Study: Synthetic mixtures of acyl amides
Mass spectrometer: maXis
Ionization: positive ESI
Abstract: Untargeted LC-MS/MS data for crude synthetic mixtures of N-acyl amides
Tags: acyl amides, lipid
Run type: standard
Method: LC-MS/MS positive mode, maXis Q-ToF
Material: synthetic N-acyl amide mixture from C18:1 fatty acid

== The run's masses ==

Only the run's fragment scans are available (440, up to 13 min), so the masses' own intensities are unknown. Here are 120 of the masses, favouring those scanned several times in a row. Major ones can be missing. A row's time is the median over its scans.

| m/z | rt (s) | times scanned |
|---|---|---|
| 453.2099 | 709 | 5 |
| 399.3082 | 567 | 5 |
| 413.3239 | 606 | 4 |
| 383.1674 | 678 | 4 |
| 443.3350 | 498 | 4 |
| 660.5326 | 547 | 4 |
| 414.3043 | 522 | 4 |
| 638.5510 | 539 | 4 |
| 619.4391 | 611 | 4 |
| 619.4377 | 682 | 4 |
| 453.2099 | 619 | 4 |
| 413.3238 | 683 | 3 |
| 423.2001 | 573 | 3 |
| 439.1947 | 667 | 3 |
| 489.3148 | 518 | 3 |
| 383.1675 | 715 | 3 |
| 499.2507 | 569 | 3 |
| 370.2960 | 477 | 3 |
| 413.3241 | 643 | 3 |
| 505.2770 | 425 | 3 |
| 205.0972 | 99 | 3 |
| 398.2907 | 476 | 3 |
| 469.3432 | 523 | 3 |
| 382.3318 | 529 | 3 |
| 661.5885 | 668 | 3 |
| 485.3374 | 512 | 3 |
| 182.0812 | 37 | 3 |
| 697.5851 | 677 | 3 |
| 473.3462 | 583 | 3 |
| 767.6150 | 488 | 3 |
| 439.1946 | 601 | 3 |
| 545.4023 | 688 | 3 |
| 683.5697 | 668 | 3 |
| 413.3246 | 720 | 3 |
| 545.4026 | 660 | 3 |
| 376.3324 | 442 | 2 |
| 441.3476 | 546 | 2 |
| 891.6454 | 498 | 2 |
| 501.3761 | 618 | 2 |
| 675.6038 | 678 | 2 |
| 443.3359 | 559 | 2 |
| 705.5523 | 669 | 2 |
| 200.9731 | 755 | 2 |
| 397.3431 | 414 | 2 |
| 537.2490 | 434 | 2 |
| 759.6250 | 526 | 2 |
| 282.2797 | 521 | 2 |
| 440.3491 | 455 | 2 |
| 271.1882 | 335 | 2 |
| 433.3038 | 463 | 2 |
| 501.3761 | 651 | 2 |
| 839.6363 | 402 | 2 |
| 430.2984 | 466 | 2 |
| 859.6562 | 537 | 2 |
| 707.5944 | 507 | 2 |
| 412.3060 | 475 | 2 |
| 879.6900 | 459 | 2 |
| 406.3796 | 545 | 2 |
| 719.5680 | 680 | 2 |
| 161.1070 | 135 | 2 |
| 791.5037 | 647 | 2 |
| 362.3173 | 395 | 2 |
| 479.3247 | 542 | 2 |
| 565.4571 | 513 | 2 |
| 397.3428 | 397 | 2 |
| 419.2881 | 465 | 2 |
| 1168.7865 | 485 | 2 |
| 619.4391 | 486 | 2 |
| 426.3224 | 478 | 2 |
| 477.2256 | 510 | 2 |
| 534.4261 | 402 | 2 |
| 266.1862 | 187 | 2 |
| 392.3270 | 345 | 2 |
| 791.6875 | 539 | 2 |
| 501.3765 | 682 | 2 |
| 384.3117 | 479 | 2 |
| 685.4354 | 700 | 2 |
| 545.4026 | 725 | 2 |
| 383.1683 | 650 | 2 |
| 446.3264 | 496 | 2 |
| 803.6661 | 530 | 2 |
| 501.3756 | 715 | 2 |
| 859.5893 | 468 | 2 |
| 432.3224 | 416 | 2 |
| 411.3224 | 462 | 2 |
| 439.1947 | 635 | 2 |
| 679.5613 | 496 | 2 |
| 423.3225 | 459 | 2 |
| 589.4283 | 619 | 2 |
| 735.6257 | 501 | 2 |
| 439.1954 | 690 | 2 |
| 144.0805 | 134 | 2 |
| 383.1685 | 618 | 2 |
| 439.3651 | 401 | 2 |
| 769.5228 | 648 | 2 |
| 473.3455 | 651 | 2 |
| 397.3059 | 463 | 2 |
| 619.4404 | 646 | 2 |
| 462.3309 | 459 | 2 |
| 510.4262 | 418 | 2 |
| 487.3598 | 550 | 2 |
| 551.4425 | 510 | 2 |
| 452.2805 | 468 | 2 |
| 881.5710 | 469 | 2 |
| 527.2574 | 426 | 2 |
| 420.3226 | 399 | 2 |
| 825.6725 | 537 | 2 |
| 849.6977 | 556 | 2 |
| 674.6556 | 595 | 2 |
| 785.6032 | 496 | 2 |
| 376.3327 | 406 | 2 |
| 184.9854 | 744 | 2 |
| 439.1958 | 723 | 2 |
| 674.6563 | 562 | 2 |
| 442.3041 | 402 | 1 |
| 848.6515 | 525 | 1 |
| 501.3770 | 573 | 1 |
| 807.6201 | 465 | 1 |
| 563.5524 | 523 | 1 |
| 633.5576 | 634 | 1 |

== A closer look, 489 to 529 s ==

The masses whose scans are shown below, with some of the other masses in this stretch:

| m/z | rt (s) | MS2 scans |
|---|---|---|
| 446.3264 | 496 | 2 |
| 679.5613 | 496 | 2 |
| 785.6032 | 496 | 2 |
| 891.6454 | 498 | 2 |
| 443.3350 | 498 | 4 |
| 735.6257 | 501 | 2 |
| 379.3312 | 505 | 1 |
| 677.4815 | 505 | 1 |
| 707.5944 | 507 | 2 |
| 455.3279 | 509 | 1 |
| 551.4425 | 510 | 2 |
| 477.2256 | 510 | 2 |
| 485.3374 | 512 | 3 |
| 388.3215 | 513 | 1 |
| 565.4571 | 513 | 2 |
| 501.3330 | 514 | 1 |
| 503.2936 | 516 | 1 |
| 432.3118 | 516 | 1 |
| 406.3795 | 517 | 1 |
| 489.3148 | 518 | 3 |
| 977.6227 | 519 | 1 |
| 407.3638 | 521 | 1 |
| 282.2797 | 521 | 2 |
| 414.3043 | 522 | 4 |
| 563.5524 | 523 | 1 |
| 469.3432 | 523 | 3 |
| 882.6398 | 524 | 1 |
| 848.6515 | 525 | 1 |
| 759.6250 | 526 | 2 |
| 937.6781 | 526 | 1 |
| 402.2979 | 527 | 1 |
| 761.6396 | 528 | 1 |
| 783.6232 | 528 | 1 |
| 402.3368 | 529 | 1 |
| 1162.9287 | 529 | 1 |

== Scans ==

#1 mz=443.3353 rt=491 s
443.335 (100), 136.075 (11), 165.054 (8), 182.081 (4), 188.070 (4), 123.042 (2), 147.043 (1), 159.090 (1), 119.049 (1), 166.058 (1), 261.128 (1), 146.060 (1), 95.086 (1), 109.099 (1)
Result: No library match. No confident formula. By mass alone: 136.075 C8H10NO+, 95.086 C7H11+.

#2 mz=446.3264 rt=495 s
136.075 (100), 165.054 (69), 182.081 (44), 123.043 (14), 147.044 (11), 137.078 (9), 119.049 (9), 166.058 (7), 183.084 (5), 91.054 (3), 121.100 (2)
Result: Ion formula C27H44NO4+; adduct and structure open.
Annotated peaks:
  119.049: C8H7O+
  123.043: C7H7O2+
  136.075: C8H10NO+
  147.044: C9H7O2+
  165.054: C9H9O3+
  182.081: C9H12NO3+

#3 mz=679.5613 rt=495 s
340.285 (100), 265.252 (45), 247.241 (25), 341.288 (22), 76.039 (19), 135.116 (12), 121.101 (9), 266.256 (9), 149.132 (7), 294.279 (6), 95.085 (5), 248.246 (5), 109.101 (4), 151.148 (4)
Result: Ion formula C40H75N2O6+; adduct and structure open.
Annotated peaks:
  76.039: C2H6NO2+
  95.085: C7H11+
  109.101: C8H13+
  121.101: C9H13+
  135.116: C10H15+
  149.132: C11H17+
  247.241: C18H31+
  265.252: C18H33O+
  294.279: C19H36NO+
  340.285: C20H38NO3+

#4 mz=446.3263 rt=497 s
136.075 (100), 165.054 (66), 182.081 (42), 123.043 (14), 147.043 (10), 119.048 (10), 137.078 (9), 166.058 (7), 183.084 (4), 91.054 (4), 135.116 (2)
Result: Ion formula C27H44NO4+; adduct and structure open.
Annotated peaks:
  119.048: C8H7O+
  123.043: C7H7O2+
  136.075: C8H10NO+
  147.043: C9H7O2+
  165.054: C9H9O3+
  182.081: C9H12NO3+

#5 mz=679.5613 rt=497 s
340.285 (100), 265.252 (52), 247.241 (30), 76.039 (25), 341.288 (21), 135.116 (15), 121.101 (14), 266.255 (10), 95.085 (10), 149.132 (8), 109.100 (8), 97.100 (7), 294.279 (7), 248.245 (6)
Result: Ion formula C40H75N2O6+; adduct and structure open.
Annotated peaks:
  76.039: C2H6NO2+
  95.085: C7H11+
  97.100: C7H13+
  109.100: C8H13+
  121.101: C9H13+
  135.116: C10H15+
  149.132: C11H17+
  247.241: C18H31+
  265.252: C18H33O+
  294.279: C19H36NO+
  340.285: C20H38NO3+

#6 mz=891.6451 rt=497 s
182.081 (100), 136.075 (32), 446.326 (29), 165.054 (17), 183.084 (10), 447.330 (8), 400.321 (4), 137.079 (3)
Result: Tentatively the lipid FA 18:1 amide of tyrosine (C27H43NO4, [2M+H]+). Another ion of the same compound would help confirm this.
Annotated peaks:
  136.075: C8H10NO+
  165.054: C9H9O3+
  182.081: C9H12NO3+
  400.321: C26H42NO2+
  446.326: C27H44NO4+

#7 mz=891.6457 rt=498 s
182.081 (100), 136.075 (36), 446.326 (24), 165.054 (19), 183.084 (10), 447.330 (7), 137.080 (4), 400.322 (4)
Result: Tentatively the lipid FA 18:1 amide of tyrosine (C27H43NO4, [2M+H]+). Another ion of the same compound would help confirm this.
Annotated peaks:
  136.075: C8H10NO+
  165.054: C9H9O3+
  182.081: C9H12NO3+
  446.326: C27H44NO4+

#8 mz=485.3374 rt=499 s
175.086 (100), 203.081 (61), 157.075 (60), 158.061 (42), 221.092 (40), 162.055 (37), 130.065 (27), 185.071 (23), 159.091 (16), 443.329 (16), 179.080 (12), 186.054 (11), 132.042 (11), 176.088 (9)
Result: Tentative composition C29H45N2O4+.
Annotated peaks:
  130.065: C9H8N+
  157.075: C10H9N2+
  158.061: C10H8NO+
  159.091: C10H11N2+
  162.055: C9H8NO2+
  175.086: C10H11N2O+
  185.071: C11H9N2O+
  186.054: C11H8NO2+
  203.081: C11H11N2O2+
  221.092: C11H13N2O3+

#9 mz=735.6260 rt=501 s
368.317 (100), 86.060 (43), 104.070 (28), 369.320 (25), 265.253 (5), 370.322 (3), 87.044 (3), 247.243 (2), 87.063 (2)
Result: Ion formula C44H83N2O6+; adduct and structure open.
Annotated peaks:
  86.060: C4H8NO+
  104.070: C4H10NO2+
  265.253: C18H33O+
  368.317: C25H40N2+•

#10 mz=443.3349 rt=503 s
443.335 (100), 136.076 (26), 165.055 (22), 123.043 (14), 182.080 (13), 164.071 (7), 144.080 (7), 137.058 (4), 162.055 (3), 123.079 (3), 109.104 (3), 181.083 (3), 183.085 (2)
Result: Tentative composition C28H44NO3+. The selected precursor is its M+1 isotope peak.

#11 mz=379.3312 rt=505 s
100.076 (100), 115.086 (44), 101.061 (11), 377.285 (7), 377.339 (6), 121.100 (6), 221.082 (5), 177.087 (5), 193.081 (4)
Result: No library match. Ranked ion formulas (unconfirmed): C23H43N2O2+, score 0.21. By mass alone: 115.086 C5H11N2O+, 100.076 C5H10NO+.

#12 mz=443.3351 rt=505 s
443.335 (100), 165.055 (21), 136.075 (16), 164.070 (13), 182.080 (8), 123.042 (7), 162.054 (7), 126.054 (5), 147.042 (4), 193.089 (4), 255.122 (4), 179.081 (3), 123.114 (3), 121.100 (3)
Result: Tentatively the lipid FA 22:6 amide of norleucine (C28H43NO3, [M+H]+). The selected precursor is its M+1 isotope peak.

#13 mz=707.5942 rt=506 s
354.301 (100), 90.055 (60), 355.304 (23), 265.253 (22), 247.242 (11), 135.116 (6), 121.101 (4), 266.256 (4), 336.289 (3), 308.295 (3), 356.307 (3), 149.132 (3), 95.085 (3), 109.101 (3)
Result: Ion formula C42H79N2O6+; adduct and structure open.
Annotated peaks:
  90.055: C3H8NO2+
  121.101: C9H13+
  135.116: C10H15+
  247.242: C18H31+
  265.253: C18H33O+
  354.301: C24H38N2+•

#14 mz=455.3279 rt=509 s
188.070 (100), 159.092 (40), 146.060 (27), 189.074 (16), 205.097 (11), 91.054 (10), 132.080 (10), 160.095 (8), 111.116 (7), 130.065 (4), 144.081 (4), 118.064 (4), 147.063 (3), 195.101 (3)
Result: Ion formula C28H43N2O3+; adduct and structure open. Class: Carboxylic acids and derivatives.
Annotated peaks:
  91.054: C7H7+
  111.116: C8H15+
  130.065: C9H8N+
  132.080: C9H10N+
  144.081: C10H10N+
  146.060: C9H8NO+
  159.092: C10H11N2+
  188.070: C11H10NO2+
  205.097: C11H13N2O2+

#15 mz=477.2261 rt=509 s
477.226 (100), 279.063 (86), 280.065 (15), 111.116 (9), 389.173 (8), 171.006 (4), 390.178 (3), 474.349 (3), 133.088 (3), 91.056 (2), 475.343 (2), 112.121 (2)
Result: Tentatively CC(C)C(=O)OCC(C)(C)C(OC(=O)c1ccccc1C(=O)OCc1ccccc1)C(C)C or a related isomer (C27H34O6, [M+Na]+).
Annotated peaks:
  111.116: C8H15+
  279.063: C15H12NaO4+
  477.226: C27H34NaO6+ precursor

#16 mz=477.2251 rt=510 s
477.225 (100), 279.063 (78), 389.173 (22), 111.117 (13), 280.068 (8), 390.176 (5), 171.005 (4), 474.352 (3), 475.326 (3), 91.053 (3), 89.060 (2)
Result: Tentatively CC(C)C(=O)OCC(C)(C)C(OC(=O)c1ccccc1C(=O)OCc1ccccc1)C(C)C or a related isomer (C27H34O6, [M+Na]+).
Annotated peaks:
  111.117: C8H15+
  477.225: C27H34NaO6+ precursor

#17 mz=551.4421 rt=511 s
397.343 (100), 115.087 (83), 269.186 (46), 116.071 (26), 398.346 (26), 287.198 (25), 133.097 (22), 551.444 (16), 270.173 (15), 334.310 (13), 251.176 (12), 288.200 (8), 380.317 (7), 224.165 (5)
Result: Likely formula C32H58N2O5 ([M+H]+, ion C32H59N2O5+).
Annotated peaks:
  115.087: C5H11N2O+
  116.071: C5H10NO2+
  133.097: C5H13N2O2+
  224.165: C13H22NO2+
  251.176: C14H23N2O2+
  269.186: C14H25N2O3+
  334.310: C22H40NO+
  397.343: C23H45N2O3+
  551.444: C32H59N2O5+ precursor

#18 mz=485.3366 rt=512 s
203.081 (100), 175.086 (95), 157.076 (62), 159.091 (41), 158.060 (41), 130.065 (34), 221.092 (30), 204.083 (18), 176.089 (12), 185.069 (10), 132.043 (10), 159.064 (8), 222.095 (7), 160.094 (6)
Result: Tentative composition C29H45N2O4+.
Annotated peaks:
  130.065: C9H8N+
  132.043: C8H6NO+
  157.076: C10H9N2+
  158.060: C10H8NO+
  159.091: C10H11N2+
  175.086: C10H11N2O+
  203.081: C11H11N2O2+
  221.092: C11H13N2O3+

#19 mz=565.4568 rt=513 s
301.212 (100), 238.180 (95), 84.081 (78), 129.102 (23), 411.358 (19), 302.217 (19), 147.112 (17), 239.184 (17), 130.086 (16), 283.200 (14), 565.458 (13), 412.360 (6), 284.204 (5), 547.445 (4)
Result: Likely formula C33H60N2O5 ([M+H]+, ion C33H61N2O5+). Class: Carboxylic acids and derivatives.
Annotated peaks:
  84.081: C5H10N+
  129.102: C6H13N2O+
  130.086: C6H12NO2+
  147.112: C6H15N2O2+
  238.180: C14H24NO2+
  283.200: C15H27N2O3+
  301.212: C15H29N2O4+
  411.358: C24H47N2O3+
  565.458: C33H61N2O5+ precursor

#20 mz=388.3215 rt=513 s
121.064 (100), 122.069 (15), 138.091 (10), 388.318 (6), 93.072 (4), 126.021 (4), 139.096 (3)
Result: Likely formula C25H41NO2 ([M+H]+, ion C25H42NO2+).
Annotated peaks:
  121.064: C8H9O+
  138.091: C8H12NO+
  388.318: C25H42NO2+ precursor

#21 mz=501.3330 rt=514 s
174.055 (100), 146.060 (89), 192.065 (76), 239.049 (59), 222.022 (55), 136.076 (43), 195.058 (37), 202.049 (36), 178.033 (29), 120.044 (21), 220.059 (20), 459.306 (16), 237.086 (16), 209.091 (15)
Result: Tentative composition C29H45N2O5+.
Annotated peaks:
  120.044: C7H6NO+
  136.076: C8H10NO+
  146.060: C9H8NO+
  174.055: C10H8NO2+
  192.065: C10H10NO3+
  202.049: C11H8NO3+
  209.091: C10H13N2O3+
  220.059: C11H10NO4+
  237.086: C11H13N2O4+

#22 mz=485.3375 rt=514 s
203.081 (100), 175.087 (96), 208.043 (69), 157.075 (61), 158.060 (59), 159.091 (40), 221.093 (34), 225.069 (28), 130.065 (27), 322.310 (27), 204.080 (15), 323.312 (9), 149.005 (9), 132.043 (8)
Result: Tentative composition C29H45N2O4+.
Annotated peaks:
  130.065: C9H8N+
  132.043: C8H6NO+
  157.075: C10H9N2+
  158.060: C10H8NO+
  159.091: C10H11N2+
  175.087: C10H11N2O+
  203.081: C11H11N2O2+
  204.080: C15H10N+
  322.310: C21H40NO+

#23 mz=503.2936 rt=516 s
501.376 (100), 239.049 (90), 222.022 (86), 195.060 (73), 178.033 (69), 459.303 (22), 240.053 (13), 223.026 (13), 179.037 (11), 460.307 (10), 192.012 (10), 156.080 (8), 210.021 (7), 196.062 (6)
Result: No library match. No confident formula. Mass differences fit CO2 to 459.303. By mass alone: 156.080 C11H10N+.

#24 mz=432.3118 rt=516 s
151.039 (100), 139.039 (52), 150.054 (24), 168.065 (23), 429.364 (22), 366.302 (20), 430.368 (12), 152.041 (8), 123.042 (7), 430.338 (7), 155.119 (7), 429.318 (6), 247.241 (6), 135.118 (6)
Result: Ion formula C26H42NO4+; adduct and structure open.
Annotated peaks:
  139.039: C7H7O3+
  150.054: C8H8NO2+
  151.039: C8H7O3+
  168.065: C8H10NO3+
  247.241: C18H31+

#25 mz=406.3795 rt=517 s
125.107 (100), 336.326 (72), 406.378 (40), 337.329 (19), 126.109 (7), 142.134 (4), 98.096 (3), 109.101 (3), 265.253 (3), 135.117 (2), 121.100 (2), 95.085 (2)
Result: Tentative composition C25H48N3O+.
Annotated peaks:
  125.107: C7H13N2+
  336.326: C22H42NO+ (C3H6N2 lost)
  406.378: C25H48N3O+ precursor

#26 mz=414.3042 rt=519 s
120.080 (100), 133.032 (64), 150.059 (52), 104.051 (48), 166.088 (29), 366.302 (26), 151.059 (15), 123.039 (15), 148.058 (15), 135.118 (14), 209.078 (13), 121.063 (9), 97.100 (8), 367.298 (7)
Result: Likely formula C23H43NO3S ([M+H]+, ion C23H44NO3S+). Class: Carboxylic acids and derivatives. A better scan would help confirm this.
Annotated peaks:
  97.100: C7H13+
  120.080: C8H10N+
  133.032: C5H9O2S+
  150.059: C5H12NO2S+

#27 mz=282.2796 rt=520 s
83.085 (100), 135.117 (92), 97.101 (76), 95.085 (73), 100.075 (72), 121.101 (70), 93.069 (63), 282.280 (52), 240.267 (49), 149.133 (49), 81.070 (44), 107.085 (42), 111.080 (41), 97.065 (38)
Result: [M+H]+ of C18H35NO. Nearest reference: FA 18:1 amide; the fit is partial.
Annotated peaks:
  81.070: C6H9+
  83.085: C6H11+
  93.069: C7H9+
  95.085: C7H11+
  97.101: C7H13+
  100.075: C5H10NO+
  107.085: C8H11+
  121.101: C9H13+
  135.117: C10H15+
  149.133: C11H17+
  240.267: C16H34N+ (C2H2O lost)
  282.280: C18H36NO+ precursor

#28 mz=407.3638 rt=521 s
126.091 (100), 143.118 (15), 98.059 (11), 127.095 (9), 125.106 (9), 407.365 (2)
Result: Ion formula C25H47N2O2+; adduct and structure open.
Annotated peaks:
  98.059: C5H8NO+
  125.106: C7H13N2+
  126.091: C7H12NO+
  143.118: C7H15N2O+
  407.365: C25H47N2O2+ precursor

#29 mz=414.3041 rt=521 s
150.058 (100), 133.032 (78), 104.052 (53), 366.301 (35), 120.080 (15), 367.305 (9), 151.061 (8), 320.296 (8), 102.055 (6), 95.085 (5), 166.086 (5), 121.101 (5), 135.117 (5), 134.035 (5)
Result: Lipid FA 18:1 amide of methionine (C23H43NO3S, [M+H]+), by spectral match.
Annotated peaks:
  95.085: C7H11+
  102.055: C4H8NO2+
  104.052: C4H10NS+
  120.080: C8H10N+
  121.101: C9H13+
  133.032: C5H9O2S+
  135.117: C10H15+
  150.058: C5H12NO2S+
  320.296: C21H38NO+ (C2H6O2S lost)
  366.301: C22H40NO3+ (CH4S lost)

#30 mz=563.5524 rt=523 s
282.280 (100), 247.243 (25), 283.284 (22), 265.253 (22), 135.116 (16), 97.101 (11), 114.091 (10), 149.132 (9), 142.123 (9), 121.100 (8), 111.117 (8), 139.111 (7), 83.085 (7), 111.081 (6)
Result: Appears at about the same time as scan 27, and the two masses fit one molecule, C18H35NO, as [M+H]+ there and [2M+H]+ here. The ion is then C36H71N2O2+.
Annotated peaks:
  83.085: C6H11+
  97.101: C7H13+
  111.081: C7H11O+
  111.117: C8H15+
  114.091: C6H12NO+
  121.100: C9H13+
  135.116: C10H15+
  139.111: C9H15O+
  142.123: C8H16NO+
  149.132: C11H17+
  247.243: C18H31+
  265.253: C18H33O+
  282.280: C18H36NO+

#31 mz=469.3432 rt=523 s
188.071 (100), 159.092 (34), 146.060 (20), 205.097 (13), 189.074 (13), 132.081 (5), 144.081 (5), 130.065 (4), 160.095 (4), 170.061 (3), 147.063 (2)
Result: Ion formula C29H45N2O3+; adduct and structure open.
Annotated peaks:
  130.065: C9H8N+
  132.081: C9H10N+
  144.081: C10H10N+
  146.060: C9H8NO+
  159.092: C10H11N2+
  188.071: C11H10NO2+
  205.097: C11H13N2O2+

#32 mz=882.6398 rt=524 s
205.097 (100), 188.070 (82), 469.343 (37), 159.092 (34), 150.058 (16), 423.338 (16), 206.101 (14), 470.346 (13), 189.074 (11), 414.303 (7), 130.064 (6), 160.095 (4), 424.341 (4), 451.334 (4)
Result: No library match. No confident formula. By mass alone: 159.092 C10H11N2+, 130.064 C9H8N+.

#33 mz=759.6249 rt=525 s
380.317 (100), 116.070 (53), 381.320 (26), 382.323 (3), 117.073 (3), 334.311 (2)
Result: Ion formula C46H83N2O6+; adduct and structure open.
Annotated peaks:
  116.070: C5H10NO2+
  380.317: C23H42NO3+

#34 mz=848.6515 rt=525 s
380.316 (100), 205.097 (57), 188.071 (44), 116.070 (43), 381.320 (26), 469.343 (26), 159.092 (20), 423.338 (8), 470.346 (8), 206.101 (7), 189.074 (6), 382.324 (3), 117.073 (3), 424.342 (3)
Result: Tentative composition C52H86N3O6+. Another ion of the same compound would help confirm this.
Annotated peaks:
  116.070: C5H10NO2+
  159.092: C10H11N2+
  188.071: C11H10NO2+
  205.097: C11H13N2O2+
  380.316: C23H42NO3+
  423.338: C28H43N2O+

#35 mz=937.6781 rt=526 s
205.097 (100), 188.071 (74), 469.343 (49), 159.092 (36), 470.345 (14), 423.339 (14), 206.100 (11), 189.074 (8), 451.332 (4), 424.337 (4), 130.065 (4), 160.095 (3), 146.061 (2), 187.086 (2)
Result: Likely formula C29H44N2O3 ([2M+H]+, ion C58H89N4O6+). Another ion of the same compound would help confirm this.
Annotated peaks:
  159.092: C10H11N2+
  188.071: C11H10NO2+
  205.097: C11H13N2O2+
  424.337: C20H46N3O6+
  451.332: C29H43N2O2+

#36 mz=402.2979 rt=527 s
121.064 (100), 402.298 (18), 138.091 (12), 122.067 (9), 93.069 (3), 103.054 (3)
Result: Tentatively the lipid FA 18:2 amide of valine (C23H41NO3, [M+Na]+). Another ion of the same compound would help confirm this.
Annotated peaks:
  121.064: C8H9O+
  138.091: C8H12NO+
  402.298: C23H41NNaO3+ precursor

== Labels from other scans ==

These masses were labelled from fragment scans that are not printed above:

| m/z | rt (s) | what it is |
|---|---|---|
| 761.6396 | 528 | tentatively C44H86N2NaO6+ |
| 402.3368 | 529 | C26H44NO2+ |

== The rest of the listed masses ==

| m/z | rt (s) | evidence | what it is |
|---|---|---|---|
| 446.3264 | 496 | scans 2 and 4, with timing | probably [M+H]+ of the molecule that gives 891.6454 (tentatively FA 18:1 amide of tyrosine) |
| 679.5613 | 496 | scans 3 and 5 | C40H75N2O6+ |
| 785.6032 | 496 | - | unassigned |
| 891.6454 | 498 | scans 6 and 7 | tentatively FA 18:1 amide of tyrosine, C27H43NO4 [2M+H]+ |
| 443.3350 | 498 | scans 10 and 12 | perhaps an isotope peak of C28H44NO3+ |
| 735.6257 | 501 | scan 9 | C44H83N2O6+ |
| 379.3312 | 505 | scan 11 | unassigned |
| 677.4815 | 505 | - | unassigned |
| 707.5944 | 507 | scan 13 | C42H79N2O6+ |
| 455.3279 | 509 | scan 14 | C28H43N2O3+ |
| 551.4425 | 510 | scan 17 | probably C32H58N2O5 [M+H]+ |
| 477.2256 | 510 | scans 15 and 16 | tentatively CC(C)C(=O)OCC(C)(C)C(OC(=O)c1ccccc1C(=O)OCc1ccccc1)C(C)C or an isomer, C27H34O6 [M+Na]+, usually a lab contaminant |
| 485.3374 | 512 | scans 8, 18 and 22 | tentatively C29H45N2O4+ |
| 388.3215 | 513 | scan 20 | probably C25H41NO2 [M+H]+ |
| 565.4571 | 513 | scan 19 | probably C33H60N2O5 [M+H]+ |
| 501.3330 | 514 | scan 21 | tentatively C29H45N2O5+ |
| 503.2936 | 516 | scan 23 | unassigned |
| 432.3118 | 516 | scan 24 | C26H42NO4+ |
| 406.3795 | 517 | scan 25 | tentatively C25H48N3O+ |
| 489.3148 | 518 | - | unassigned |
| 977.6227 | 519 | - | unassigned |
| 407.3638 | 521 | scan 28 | C25H47N2O2+ |
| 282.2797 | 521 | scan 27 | tentatively FA 18:1 amide or an isomer, C18H35NO [M+H]+, usually a lab contaminant |
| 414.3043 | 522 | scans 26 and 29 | putatively FA 18:1 amide of methionine, C23H43NO3S [M+H]+ |
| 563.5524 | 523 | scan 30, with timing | probably [2M+H]+ of the molecule that gives 282.2797 (tentatively FA 18:1 amide or an isomer), usually a lab contaminant |
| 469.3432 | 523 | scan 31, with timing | probably [M+H]+ of the molecule that gives 937.6781 (C29H44N2O3) |
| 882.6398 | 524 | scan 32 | unassigned |
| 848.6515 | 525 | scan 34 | tentatively C52H86N3O6+ |
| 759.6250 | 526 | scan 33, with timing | probably [2M+H]+ of the molecule that gives 402.2979 (tentatively FA 18:2 amide of valine) |
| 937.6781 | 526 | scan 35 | probably C29H44N2O3 [2M+H]+ |
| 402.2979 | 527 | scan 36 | tentatively FA 18:2 amide of valine, C23H41NO3 [M+Na]+ |
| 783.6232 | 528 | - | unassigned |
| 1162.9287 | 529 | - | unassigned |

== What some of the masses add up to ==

- At 498 s, 2 masses probably come from one molecule, tentatively FA 18:1 amide of tyrosine (C27H43NO4): 891.6454 [2M+H]+ and 446.3264 [M+H]+.
- At 521 s, 2 masses probably come from one molecule, tentatively FA 18:1 amide or an isomer (C18H35NO), usually a lab contaminant: 282.2797 [M+H]+ and 563.5524 [2M+H]+.
- At 526 s, 2 masses probably come from one molecule, C29H44N2O3: 937.6781 [2M+H]+ and 469.3432 [M+H]+.
- At 527 s, 2 masses probably come from one molecule, tentatively FA 18:2 amide of valine (C23H41NO3): 402.2979 [M+Na]+ and 759.6250 [2M+H]+.